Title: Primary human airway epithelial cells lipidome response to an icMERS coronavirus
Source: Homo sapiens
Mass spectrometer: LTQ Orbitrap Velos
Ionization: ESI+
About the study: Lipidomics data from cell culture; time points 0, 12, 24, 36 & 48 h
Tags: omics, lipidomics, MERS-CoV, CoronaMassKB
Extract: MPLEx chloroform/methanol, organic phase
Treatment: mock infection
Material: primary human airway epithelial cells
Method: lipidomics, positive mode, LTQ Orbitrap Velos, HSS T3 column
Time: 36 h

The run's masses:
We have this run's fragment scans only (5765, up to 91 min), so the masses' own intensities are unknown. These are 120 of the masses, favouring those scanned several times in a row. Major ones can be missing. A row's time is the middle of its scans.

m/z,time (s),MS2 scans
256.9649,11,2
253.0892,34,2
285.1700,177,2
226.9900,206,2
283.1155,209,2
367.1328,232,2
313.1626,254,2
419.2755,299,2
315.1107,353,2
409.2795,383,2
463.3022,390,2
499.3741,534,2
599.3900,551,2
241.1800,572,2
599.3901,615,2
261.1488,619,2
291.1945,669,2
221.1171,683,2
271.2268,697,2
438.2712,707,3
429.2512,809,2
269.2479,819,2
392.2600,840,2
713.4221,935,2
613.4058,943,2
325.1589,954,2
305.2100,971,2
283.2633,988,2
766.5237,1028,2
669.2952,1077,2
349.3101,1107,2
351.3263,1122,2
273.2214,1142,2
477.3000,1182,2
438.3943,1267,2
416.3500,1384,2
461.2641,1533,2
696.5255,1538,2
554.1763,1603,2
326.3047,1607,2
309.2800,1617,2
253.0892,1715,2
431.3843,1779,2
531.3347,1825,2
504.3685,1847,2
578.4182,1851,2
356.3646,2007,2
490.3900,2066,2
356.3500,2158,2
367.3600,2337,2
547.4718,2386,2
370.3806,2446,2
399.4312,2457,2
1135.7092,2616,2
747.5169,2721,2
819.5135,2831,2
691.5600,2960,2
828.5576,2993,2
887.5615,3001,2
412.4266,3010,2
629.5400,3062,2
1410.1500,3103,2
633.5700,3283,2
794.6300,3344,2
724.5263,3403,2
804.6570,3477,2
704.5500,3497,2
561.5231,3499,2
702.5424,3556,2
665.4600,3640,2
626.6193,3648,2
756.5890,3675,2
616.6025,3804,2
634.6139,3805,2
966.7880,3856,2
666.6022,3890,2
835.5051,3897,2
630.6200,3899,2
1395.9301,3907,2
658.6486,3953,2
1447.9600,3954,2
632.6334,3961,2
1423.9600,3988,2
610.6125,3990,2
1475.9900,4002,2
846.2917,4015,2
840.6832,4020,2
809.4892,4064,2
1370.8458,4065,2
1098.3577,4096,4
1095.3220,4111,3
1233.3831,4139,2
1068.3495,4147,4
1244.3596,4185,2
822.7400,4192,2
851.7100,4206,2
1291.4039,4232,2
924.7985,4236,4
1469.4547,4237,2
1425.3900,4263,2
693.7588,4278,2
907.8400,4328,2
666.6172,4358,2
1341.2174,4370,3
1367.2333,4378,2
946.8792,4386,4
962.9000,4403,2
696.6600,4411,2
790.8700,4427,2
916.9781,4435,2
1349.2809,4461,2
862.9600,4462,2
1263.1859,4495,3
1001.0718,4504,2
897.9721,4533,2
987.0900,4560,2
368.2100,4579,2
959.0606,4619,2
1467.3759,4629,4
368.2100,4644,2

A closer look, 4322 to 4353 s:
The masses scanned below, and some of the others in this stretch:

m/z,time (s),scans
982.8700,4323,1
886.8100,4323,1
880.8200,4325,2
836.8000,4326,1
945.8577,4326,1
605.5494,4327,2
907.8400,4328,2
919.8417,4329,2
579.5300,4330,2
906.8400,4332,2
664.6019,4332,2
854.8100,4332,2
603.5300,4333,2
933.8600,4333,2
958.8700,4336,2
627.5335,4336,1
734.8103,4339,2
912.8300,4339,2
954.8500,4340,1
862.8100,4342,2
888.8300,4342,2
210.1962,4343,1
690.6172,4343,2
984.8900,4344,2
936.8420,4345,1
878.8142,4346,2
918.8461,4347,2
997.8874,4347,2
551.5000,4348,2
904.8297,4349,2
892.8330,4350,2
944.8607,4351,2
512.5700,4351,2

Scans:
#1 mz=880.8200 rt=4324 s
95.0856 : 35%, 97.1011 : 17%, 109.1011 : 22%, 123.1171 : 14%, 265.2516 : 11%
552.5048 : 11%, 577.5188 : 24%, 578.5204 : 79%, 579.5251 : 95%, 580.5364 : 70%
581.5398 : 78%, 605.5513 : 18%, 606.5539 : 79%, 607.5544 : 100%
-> Fragments with one fitting formula: 123.1171 C9H15+, 109.1011 C8H13+, 97.1011 C7H13+, 95.0856 C7H11+.

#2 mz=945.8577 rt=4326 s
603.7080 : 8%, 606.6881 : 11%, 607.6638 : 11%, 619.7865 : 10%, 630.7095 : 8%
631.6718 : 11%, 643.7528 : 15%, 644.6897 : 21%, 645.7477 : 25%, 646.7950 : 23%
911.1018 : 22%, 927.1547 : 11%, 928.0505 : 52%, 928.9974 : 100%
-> Ion formula probably C59H113N2O6+. Another ion of the same compound would help confirm this.

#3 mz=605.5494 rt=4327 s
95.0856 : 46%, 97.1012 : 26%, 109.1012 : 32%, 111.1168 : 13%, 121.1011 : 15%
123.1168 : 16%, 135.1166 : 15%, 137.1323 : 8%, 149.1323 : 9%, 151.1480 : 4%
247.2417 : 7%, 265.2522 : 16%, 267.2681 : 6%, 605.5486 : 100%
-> Composition C39H73O4+; not identified further. Likely class: Glycerolipids.
Annotated peaks: 95.0856 C7H11+; 97.1012 C7H13+; 109.1012 C8H13+; 111.1168 C8H15+; 121.1011 C9H13+; 123.1168 C9H15+; 135.1166 C10H15+; 137.1323 C10H17+; 149.1323 C11H17+; 151.1480 C11H19+; 247.2417 C18H31+; 265.2522 C18H33O+; 267.2681 C18H35O+; 605.5486 C39H73O4+ precursor

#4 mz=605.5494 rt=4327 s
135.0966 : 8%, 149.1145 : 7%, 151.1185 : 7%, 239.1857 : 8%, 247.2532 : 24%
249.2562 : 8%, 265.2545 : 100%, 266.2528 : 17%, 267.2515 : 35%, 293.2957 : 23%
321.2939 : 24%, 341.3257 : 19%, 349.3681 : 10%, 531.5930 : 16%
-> Ion formula probably C39H73O4+.

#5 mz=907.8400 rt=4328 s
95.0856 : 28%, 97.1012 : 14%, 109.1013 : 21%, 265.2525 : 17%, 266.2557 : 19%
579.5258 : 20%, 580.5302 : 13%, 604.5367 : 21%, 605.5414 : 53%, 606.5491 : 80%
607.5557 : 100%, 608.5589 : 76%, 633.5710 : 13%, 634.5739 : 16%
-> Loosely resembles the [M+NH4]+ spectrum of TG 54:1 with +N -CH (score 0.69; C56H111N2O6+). Fragments with one fitting formula: 109.1013 C8H13+, 97.1012 C7H13+, 95.0856 C7H11+.

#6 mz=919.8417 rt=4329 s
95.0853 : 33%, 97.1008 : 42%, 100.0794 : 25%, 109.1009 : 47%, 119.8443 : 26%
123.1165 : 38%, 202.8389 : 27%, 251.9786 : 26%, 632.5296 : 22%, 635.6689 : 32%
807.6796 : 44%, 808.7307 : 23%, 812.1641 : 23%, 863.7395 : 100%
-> Ion formula probably C57H111N2O6+. Another ion of the same compound would help confirm this.

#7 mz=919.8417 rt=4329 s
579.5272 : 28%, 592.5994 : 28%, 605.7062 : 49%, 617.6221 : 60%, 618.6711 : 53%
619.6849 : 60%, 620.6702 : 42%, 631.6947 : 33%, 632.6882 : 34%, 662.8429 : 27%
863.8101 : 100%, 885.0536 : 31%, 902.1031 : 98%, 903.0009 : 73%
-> Ion formula probably C57H111N2O6+. Another ion of the same compound would help confirm this.

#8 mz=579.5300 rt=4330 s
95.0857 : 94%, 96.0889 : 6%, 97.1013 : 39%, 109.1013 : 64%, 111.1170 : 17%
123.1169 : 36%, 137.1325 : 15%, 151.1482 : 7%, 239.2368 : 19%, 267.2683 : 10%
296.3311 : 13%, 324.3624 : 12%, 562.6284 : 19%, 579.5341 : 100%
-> Fragments with one fitting formula: 151.1482 C11H19+, 137.1325 C10H17+, 123.1169 C9H15+, 111.1170 C8H15+, 109.1013 C8H13+, 97.1013 C7H13+, 95.0857 C7H11+.

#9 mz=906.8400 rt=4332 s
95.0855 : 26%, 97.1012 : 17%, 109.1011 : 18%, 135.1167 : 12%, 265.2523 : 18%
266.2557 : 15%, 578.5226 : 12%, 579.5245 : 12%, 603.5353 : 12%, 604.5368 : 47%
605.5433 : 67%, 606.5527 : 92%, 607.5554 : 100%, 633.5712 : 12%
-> The ion is best explained as C57H112NO6+.
Annotated peaks: 95.0855 C7H11+; 97.1012 C7H13+; 109.1011 C8H13+; 135.1167 C10H15+; 265.2523 C18H33O+; 633.5712 C40H75NO4+•

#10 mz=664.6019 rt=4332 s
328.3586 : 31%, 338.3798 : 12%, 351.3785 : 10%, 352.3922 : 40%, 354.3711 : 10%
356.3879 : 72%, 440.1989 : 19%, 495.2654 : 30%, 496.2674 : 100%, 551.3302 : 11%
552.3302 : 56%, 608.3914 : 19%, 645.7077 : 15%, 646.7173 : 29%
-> Ion formula probably C45H78NO2+. This scan alone may not settle the call.

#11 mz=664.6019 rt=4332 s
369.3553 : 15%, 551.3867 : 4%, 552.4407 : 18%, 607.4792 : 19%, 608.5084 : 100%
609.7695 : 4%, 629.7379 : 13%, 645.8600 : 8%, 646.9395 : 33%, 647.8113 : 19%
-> Ion formula probably C45H78NO2+.

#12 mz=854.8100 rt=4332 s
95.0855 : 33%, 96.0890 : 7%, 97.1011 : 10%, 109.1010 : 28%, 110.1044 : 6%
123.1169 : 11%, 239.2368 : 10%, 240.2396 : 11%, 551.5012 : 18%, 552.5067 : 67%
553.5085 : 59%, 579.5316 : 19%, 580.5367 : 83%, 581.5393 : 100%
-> Fragments with one fitting formula: 123.1169 C9H15+, 109.1010 C8H13+, 97.1011 C7H13+, 95.0855 C7H11+.

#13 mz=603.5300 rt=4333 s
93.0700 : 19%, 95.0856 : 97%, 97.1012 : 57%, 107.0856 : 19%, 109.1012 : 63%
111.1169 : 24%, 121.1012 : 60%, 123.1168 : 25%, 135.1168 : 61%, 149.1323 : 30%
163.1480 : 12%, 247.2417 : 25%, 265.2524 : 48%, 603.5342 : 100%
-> C39H71O4+; most likely C39H72O5 as [M+H-H2O]+. No structure assigned. Likely class: Glycerolipids.
Annotated peaks: 93.0700 C7H9+; 95.0856 C7H11+; 97.1012 C7H13+; 107.0856 C8H11+; 109.1012 C8H13+; 111.1169 C8H15+; 121.1012 C9H13+; 123.1168 C9H15+; 135.1168 C10H15+; 149.1323 C11H17+; 163.1480 C12H19+; 247.2417 C18H31+; 265.2524 C18H33O+; 603.5342 C39H71O4+ precursor

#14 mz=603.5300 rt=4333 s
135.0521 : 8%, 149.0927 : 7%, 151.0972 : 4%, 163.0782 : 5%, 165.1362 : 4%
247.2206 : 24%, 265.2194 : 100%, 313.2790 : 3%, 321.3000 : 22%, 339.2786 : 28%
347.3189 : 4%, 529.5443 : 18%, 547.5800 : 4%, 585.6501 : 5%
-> Composition C39H71O4+; not identified further. This scan alone may not settle the call.

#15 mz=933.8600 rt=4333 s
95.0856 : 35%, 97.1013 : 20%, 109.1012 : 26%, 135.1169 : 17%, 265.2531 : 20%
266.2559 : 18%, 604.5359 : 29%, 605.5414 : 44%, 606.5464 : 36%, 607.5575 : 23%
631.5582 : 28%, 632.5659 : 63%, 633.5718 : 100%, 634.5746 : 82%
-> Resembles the [M+NH4]+ spectrum of TG 54:2 (m/z 904.8328); the precursor differs by +CH3N. So [M+NH4]+ of C58H109NO6. Treat the relationship as a lead only.
Annotated peaks: 95.0856 C7H11+; 97.1013 C7H13+; 109.1012 C8H13+; 135.1169 C10H15+; 265.2531 C18H33O+; 606.5464 C38H72NO4+; 632.5659 C40H74NO4+; 634.5746 C40H76NO4+

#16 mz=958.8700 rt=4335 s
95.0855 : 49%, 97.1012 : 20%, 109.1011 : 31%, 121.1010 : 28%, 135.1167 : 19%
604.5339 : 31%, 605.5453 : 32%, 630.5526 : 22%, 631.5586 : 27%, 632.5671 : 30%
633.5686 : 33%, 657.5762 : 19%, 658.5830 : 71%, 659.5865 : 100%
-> Fragments with one fitting formula: 135.1167 C10H15+, 121.1010 C9H13+, 109.1011 C8H13+, 97.1012 C7H13+, 95.0855 C7H11+.

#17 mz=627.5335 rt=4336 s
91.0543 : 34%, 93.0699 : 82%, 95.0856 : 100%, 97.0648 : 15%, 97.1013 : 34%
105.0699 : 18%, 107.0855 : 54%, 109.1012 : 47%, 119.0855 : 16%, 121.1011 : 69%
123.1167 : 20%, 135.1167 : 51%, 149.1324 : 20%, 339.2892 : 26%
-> C41H71O4+; most likely C41H72O5 as [M+H-H2O]+. No structure assigned. Likely class: Glycerolipids.
Annotated peaks: 91.0543 C7H7+; 93.0699 C7H9+; 95.0856 C7H11+; 97.0648 C6H9O+; 97.1013 C7H13+; 105.0699 C8H9+; 107.0855 C8H11+; 109.1012 C8H13+; 119.0855 C9H11+; 121.1011 C9H13+; 123.1167 C9H15+; 135.1167 C10H15+; 149.1324 C11H17+; 339.2892 C21H39O3+

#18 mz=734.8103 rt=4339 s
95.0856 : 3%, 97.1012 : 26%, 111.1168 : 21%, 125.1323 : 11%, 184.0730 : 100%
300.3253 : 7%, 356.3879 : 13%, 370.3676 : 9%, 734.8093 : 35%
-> Fragments with one fitting formula: 125.1323 C9H17+, 111.1168 C8H15+, 97.1012 C7H13+.

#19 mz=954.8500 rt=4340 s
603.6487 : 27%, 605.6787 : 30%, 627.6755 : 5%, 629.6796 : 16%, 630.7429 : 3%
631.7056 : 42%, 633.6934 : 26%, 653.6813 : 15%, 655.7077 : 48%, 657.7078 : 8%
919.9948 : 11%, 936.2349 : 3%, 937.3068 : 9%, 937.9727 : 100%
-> Ion formula probably C61H112NO6+.

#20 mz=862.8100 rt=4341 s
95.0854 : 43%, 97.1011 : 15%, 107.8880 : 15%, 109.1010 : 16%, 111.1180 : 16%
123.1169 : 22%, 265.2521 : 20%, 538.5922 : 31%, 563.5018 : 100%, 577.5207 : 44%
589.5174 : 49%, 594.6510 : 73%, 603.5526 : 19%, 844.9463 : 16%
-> Fragments with one fitting formula: 123.1169 C9H15+, 111.1180 C8H15+, 109.1010 C8H13+, 97.1011 C7H13+, 95.0854 C7H11+.

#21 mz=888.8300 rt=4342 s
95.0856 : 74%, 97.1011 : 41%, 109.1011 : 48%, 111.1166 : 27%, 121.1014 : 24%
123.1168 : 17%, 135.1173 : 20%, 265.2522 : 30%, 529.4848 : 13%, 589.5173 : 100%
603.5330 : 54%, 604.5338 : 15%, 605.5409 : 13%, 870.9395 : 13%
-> Ion formula probably C57H110NO5+.
Annotated peaks: 95.0856 C7H11+; 97.1011 C7H13+; 109.1011 C8H13+; 111.1166 C8H15+; 121.1014 C9H13+; 123.1168 C9H15+; 135.1173 C10H15+; 265.2522 C18H33O+; 529.4848 C32H65O5+; 589.5173 C38H69O4+; 603.5330 C39H71O4+; 605.5409 C38H71NO4+•

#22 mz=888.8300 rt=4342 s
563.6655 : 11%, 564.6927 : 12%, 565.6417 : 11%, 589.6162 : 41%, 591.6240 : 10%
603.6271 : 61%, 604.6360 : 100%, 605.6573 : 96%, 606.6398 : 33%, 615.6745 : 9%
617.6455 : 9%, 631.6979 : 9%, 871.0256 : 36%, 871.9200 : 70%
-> Ion formula probably C57H110NO5+. This scan alone may not settle the call.
Annotated peaks: 604.6360 C41H82NO+; 605.6573 C42H85O+

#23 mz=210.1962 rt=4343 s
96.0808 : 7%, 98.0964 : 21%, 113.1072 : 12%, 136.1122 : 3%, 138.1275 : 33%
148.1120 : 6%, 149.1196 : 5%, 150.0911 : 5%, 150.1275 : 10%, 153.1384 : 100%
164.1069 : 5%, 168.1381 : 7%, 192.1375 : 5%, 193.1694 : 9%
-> C12H24N3+; most likely C12H23N3 as [M+H]+. No structure assigned.
Annotated peaks: 96.0808 C6H10N+; 98.0964 C6H12N+; 113.1072 C6H13N2+; 138.1275 C9H16N+; 150.1275 C10H16N+; 153.1384 C9H17N2+; 193.1694 C12H21N2+

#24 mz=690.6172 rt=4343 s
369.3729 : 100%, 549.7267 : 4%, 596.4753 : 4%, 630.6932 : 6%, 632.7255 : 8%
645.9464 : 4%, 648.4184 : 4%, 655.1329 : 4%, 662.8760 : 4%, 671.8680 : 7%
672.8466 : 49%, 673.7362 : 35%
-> Ion formula probably C47H80NO2+. This scan alone may not settle the call.
Annotated peaks: 369.3729 C24H49O2+

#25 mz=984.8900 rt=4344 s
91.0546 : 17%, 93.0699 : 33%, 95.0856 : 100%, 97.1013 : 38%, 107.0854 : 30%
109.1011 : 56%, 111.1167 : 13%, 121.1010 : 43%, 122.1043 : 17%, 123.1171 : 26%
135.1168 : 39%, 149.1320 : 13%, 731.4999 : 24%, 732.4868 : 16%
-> Ion formula probably C63H118NO6+.
Annotated peaks: 91.0546 C7H7+; 93.0699 C7H9+; 95.0856 C7H11+; 97.1013 C7H13+; 107.0854 C8H11+; 109.1011 C8H13+; 111.1167 C8H15+; 121.1010 C9H13+; 123.1171 C9H15+; 135.1168 C10H15+; 149.1320 C11H17+

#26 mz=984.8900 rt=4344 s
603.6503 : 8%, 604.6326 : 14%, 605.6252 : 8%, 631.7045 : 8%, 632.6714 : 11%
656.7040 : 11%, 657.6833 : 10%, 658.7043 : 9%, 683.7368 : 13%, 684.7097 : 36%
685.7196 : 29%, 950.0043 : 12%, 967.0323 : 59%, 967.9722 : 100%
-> Ion formula probably C63H118NO6+. Some main peaks are unassigned, so the spectrum may be mixed.

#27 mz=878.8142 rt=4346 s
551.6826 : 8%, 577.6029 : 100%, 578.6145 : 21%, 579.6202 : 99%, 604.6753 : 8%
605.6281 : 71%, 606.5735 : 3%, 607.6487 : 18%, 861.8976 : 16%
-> Composition C55H108NO6+; not identified further. This scan alone may not settle the call.

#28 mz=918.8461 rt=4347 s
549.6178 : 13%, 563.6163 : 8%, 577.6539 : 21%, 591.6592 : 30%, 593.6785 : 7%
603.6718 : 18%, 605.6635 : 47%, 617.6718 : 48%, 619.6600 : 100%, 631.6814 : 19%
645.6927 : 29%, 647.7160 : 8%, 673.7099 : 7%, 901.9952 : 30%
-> Composition C58H112NO6+; not identified further. Likely class: Glycerolipids. This scan alone may not settle the call.
Annotated peaks: 563.6163 C39H79O+; 605.6635 C42H85O+; 645.6927 C45H89O+

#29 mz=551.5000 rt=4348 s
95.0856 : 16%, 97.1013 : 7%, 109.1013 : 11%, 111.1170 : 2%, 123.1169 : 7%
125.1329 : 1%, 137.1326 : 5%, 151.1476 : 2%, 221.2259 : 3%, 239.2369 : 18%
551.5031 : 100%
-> Composition C35H67O4+; not identified further.
Annotated peaks: 95.0856 C7H11+; 97.1013 C7H13+; 109.1013 C8H13+; 111.1170 C8H15+; 123.1169 C9H15+; 125.1329 C9H17+; 137.1326 C10H17+; 151.1476 C11H19+; 221.2259 C16H29+; 239.2369 C16H31O+; 551.5031 C35H67O4+ precursor

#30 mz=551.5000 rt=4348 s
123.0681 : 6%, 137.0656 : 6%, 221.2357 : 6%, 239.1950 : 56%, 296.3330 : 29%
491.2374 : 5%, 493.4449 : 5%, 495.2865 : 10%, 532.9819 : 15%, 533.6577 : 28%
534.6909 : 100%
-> Composition C35H67O4+; not identified further. This scan alone may not settle the call.

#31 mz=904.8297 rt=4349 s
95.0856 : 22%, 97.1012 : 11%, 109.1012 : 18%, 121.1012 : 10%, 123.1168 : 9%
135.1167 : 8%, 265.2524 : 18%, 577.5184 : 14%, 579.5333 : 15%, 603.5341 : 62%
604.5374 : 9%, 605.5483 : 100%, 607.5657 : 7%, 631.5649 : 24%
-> Level 3: TG 54:2 | C57H106O6 | [M+NH4]+.
Annotated peaks: 95.0856 C7H11+; 97.1012 C7H13+; 109.1012 C8H13+; 121.1012 C9H13+; 123.1168 C9H15+; 135.1167 C10H15+; 265.2524 C18H33O+; 577.5184 C37H69O4+; 579.5333 C37H71O4+; 603.5341 C39H71O4+; 605.5483 C39H73O4+; 607.5657 C39H75O4+; 631.5649 C41H75O4+

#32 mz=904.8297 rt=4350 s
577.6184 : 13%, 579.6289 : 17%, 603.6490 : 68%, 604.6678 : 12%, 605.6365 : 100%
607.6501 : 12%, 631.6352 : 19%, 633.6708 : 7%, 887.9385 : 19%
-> Ion formula probably C57H110NO6+.

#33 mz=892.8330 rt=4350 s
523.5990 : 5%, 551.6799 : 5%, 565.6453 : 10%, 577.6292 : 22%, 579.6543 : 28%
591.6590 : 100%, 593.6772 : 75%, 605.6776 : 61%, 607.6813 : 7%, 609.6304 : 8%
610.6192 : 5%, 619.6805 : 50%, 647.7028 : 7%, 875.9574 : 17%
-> Composition C56H110NO6+; not identified further. This scan alone may not settle the call.

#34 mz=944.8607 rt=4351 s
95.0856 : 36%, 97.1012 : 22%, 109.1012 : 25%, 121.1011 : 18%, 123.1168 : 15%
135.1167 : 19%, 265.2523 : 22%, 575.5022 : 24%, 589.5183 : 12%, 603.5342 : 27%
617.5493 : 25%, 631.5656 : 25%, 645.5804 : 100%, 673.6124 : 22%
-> Level 3: TG 57:3 | C60H110O6 | [M+NH4]+.
Annotated peaks: 95.0856 C7H11+; 97.1012 C7H13+; 109.1012 C8H13+; 121.1011 C9H13+; 123.1168 C9H15+; 135.1167 C10H15+; 265.2523 C18H33O+; 575.5022 C37H67O4+; 589.5183 C38H69O4+; 603.5342 C39H71O4+; 617.5493 C40H73O4+; 631.5656 C41H75O4+; 645.5804 C42H77O4+; 673.6124 C44H81O4+

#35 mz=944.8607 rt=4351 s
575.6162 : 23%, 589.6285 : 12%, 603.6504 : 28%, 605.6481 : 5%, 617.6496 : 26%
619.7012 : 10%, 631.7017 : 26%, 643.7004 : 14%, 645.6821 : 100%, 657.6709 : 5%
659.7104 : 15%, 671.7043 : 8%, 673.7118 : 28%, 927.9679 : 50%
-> Ion formula probably C60H114NO6+.
Annotated peaks: 575.6162 C40H79O+; 589.6285 C41H81O+; 659.7104 C46H91O+; 671.7043 C47H91O+

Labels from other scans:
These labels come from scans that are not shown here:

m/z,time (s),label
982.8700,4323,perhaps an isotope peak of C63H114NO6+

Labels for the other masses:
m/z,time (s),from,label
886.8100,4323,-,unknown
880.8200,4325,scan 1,unknown
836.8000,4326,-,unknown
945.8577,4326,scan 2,tentatively C59H113N2O6+
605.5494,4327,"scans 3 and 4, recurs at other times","C39H73O4+ (perhaps background, or a peak's tail)"
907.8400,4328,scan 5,unknown
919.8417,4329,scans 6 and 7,tentatively C57H111N2O6+
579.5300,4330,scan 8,unknown
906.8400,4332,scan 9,C57H112NO6+
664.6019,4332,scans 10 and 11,tentatively C45H78NO2+
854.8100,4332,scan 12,unknown
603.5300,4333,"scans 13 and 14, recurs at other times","probably C39H72O5 [M+H-H2O]+ (perhaps background, or a peak's tail)"
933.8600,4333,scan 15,probably C58H109NO6 [M+NH4]+
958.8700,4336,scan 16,unknown
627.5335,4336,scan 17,probably C41H72O5 [M+H-H2O]+
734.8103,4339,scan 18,unknown
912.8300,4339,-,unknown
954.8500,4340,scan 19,tentatively C61H112NO6+
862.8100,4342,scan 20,unknown
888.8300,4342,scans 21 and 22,tentatively C57H110NO5+
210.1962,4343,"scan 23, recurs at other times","probably C12H23N3 [M+H]+ (perhaps background, or a peak's tail)"
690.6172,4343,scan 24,tentatively C47H80NO2+
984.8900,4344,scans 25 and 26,tentatively C63H118NO6+
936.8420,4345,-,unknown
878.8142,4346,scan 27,probably C55H108NO6+
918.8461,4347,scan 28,probably C58H112NO6+
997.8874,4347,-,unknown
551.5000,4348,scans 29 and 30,C35H67O4+
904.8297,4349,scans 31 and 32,"TG 54:2, C57H106O6 [M+NH4]+"
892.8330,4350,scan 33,probably C56H110NO6+
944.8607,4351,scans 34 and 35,"TG 57:3, C60H110O6 [M+NH4]+"
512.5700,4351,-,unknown